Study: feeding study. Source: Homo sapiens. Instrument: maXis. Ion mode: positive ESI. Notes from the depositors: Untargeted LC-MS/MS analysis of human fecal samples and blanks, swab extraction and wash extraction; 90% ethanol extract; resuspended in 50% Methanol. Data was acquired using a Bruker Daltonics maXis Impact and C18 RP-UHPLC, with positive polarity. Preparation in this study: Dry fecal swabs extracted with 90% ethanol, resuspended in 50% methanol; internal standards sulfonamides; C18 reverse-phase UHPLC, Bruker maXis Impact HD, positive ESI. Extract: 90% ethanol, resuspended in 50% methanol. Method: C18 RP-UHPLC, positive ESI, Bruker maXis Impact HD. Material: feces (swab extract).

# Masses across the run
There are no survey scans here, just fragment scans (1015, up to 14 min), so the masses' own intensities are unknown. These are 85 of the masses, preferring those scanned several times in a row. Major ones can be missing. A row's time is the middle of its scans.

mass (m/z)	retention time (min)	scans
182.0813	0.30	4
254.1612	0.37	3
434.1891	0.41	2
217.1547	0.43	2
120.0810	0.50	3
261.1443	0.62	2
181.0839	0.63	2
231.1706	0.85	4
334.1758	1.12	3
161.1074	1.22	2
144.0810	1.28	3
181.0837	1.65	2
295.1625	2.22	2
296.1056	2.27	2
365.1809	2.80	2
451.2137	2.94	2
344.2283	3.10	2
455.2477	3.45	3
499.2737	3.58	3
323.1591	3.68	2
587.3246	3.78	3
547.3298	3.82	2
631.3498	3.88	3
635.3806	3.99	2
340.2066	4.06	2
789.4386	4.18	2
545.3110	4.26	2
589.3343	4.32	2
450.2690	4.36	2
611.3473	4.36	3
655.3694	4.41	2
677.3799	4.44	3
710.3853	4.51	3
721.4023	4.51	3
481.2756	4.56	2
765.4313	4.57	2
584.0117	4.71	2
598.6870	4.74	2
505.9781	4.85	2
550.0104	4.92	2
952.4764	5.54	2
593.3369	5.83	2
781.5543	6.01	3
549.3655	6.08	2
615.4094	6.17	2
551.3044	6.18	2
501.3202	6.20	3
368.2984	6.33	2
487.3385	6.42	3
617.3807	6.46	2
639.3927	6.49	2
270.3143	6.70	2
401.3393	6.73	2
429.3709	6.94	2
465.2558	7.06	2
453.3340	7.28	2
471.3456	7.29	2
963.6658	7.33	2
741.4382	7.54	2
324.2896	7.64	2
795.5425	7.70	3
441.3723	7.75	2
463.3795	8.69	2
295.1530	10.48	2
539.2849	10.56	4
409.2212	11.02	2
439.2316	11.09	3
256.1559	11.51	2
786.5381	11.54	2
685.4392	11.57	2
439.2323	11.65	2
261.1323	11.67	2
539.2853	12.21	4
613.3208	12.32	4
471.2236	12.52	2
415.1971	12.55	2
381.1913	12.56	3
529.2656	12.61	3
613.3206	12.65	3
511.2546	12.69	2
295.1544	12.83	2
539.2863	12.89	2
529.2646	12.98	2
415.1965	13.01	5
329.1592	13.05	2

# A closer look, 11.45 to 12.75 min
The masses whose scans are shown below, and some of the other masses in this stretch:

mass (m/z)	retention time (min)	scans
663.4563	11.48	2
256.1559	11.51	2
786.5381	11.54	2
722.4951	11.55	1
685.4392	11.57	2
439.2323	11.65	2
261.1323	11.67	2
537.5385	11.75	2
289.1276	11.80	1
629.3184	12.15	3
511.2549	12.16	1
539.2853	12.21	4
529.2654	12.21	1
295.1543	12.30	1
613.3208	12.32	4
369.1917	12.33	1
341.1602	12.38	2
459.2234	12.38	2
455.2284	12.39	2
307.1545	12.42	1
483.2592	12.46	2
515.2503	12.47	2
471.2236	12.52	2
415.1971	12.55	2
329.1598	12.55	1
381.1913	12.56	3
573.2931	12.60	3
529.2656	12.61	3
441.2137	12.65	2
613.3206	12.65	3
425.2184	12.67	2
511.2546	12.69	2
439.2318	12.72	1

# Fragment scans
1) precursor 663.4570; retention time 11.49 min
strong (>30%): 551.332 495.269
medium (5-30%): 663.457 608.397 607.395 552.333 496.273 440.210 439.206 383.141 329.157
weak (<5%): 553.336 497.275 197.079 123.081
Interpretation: Peaks explained: 551.332 C34H48O4P+, 495.269 C30H40O4P+. Tris(2,4-di-tert-butylphenyl)phosphate, C42H63O4P, [M+H]+, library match (level 2). SMILES CC(C)(C)c1ccc(OP(=O)(Oc2ccc(C(C)(C)C)cc2C(C)(C)C)Oc2ccc(C(C)(C)C)cc2C(C)(C)C)c(C(C)(C)C)c1

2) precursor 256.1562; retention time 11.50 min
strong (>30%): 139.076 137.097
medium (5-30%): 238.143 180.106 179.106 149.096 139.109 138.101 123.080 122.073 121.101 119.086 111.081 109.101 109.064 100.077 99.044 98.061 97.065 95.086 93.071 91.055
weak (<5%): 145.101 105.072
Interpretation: Peaks explained: 139.076 C8H11O2+, 137.097 C9H13O+. Ion formula C13H22NO4+; adduct and structure open. Estimated probability 0.97.

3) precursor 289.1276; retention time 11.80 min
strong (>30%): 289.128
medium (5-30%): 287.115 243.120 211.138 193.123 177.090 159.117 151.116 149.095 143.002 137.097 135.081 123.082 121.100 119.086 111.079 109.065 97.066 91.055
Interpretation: Assigned ions: 149.095 C10H13O+, 123.082 C8H11O+, 121.100 C9H13+, 119.086 C9H11+, 111.079 C7H11O+, 109.065 C7H9O+. C13H21O7+ fits the precursor's mass; [M+H]+ of C13H20O7. Structure not assigned.

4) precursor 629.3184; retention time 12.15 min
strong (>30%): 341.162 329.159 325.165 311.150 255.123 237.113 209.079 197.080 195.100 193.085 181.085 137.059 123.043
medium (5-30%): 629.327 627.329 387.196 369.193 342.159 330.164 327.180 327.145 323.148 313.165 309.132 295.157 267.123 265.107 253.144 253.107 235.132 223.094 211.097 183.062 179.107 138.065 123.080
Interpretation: Tentative formulas, best first: C31H49O13+ 0.21. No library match.

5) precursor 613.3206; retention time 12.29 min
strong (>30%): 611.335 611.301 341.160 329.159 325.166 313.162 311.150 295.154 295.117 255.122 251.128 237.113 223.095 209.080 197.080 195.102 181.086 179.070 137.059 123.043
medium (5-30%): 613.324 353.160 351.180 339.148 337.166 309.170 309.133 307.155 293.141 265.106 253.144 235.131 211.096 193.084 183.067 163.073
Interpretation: Tentative formulas, best first: C31H49O12+ 0.15. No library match.

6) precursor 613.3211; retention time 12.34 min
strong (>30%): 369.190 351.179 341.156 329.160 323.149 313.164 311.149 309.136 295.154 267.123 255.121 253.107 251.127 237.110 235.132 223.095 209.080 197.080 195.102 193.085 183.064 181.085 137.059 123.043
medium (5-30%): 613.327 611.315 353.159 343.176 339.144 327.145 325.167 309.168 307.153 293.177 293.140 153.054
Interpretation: Tentative formulas, best first: C31H49O12+ 0.18. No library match.

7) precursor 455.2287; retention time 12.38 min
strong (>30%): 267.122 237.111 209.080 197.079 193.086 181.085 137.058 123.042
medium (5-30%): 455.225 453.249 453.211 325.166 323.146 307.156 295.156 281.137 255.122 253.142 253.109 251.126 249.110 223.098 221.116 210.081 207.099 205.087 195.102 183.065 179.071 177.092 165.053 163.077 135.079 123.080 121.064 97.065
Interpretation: Assigned product ions: 137.058 C6H10NaO2+, 123.042 C5H8NaO2+. C21H36NaO9+; most likely C21H36O9 as [M+Na]+. No structure assigned. Estimated probability 0.85.

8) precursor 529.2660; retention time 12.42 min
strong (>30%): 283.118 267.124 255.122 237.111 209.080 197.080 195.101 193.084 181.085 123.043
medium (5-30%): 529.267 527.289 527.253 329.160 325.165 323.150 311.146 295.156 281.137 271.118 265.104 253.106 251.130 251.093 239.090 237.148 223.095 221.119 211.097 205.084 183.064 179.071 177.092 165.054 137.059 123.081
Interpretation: Tentative formulas, best first: C26H41O11+ 0.18. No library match.

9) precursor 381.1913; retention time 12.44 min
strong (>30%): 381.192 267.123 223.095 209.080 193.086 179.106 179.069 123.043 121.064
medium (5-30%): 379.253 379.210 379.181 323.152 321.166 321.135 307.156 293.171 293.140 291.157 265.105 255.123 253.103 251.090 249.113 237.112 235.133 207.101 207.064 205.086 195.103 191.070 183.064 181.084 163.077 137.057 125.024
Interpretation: Neutral losses: C6H10O4 to 235.133. C18H30NaO7+; most likely C18H30O7 as [M+Na]+. No structure assigned. A better scan would help confirm this. Estimated probability 0.90.

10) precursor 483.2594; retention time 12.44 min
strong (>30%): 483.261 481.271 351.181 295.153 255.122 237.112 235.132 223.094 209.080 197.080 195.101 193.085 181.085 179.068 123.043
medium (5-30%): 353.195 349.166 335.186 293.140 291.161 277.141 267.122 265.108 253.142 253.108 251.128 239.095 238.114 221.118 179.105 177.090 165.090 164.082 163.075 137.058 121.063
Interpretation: Tentative formulas, best first: C25H39O9+ 0.25. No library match.

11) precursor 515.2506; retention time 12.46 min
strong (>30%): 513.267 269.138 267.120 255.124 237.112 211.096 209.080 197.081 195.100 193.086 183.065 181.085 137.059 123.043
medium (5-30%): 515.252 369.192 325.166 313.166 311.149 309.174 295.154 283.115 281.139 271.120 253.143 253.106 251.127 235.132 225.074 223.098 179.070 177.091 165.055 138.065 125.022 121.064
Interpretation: Neutral losses: C6H10O4 to 369.192. Tentative formulas, best first: C25H39O11+ 0.15. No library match.

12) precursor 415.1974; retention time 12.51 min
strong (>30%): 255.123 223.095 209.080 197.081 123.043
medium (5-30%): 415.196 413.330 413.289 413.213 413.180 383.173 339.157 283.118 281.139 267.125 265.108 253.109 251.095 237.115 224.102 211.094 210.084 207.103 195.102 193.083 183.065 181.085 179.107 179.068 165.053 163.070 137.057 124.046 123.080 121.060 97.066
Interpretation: Tentative formulas, best first: C21H27N4O5+ 0.09. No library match. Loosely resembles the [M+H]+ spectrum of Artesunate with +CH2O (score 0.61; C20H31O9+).

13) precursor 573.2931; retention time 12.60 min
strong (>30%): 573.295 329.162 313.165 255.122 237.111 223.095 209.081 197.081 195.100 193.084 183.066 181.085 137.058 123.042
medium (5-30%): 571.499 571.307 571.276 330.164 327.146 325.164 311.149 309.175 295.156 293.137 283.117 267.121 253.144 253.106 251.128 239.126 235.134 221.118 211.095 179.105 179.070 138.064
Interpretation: Tentative formulas, best first: C28H45O12+ 0.18. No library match.

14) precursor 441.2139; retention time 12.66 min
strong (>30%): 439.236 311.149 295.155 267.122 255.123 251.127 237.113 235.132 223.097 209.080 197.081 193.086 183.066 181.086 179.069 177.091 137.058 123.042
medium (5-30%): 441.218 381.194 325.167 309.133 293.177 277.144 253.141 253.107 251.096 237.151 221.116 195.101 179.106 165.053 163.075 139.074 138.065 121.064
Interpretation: Neutral losses: C2H4O2 to 381.194, C6H10O4 to 295.155. Best ion formula, uncertain: C20H34NaO9+. A better scan would help confirm this. Estimated probability 0.79.

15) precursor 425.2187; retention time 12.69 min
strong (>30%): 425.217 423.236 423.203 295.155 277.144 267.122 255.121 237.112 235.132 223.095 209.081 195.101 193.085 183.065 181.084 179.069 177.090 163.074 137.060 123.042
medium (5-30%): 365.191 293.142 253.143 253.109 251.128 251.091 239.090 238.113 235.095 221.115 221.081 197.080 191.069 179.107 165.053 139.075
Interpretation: Best ion formula, uncertain: C20H34NaO8+. A better scan would help confirm this. Estimated probability 0.62.

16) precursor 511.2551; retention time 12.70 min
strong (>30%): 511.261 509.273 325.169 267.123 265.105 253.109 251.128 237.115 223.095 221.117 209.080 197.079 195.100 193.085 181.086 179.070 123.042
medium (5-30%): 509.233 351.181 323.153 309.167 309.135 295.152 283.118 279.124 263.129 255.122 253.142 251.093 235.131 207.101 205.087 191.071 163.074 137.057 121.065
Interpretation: Best ion formula, uncertain: C22H35N6O8+. The call may need more than this one scan. Estimated probability 0.53.

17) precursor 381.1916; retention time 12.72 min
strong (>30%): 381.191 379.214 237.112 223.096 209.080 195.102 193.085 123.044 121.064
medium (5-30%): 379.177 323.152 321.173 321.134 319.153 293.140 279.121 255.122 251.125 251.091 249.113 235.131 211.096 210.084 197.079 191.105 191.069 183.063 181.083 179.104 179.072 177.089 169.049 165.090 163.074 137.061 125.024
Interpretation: Neutral losses: C2H4O2 to 321.173. C18H30NaO7+; most likely C18H30O7 as [M+Na]+. No structure assigned. A better scan would help confirm this. Estimated probability 0.86.

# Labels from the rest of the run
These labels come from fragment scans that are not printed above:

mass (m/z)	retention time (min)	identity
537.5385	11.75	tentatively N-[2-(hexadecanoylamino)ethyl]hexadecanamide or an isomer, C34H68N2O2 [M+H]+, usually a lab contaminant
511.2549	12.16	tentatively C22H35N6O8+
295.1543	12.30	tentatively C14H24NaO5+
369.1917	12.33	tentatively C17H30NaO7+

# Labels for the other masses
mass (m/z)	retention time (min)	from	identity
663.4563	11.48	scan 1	putatively Tris(2,4-di-tert-butylphenyl)phosphate, C42H63O4P [M+H]+, usually a lab contaminant
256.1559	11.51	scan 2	C13H22NO4+
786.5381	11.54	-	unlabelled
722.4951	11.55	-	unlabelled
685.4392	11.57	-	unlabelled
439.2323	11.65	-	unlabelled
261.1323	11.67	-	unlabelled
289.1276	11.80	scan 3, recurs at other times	probably C13H20O7 [M+H]+ (perhaps background, or a peak's tail)
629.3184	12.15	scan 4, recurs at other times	unlabelled (perhaps background, or a peak's tail)
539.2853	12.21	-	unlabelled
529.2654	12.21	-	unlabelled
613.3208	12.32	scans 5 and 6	unlabelled
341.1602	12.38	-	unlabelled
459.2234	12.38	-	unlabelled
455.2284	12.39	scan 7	probably C21H36O9 [M+Na]+
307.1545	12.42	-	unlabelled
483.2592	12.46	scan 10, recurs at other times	unlabelled (perhaps background, or a peak's tail)
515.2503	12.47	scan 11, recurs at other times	unlabelled (perhaps background, or a peak's tail)
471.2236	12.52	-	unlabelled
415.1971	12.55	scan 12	unlabelled
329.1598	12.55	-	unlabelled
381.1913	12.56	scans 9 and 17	probably C18H30O7 [M+Na]+
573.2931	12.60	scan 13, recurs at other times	unlabelled (perhaps background, or a peak's tail)
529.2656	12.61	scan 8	unlabelled
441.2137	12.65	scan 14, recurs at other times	tentatively C20H34NaO9+ (perhaps background, or a peak's tail)
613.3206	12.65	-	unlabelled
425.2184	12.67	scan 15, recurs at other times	tentatively C20H34NaO8+ (perhaps background, or a peak's tail)
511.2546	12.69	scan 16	tentatively C22H35N6O8+
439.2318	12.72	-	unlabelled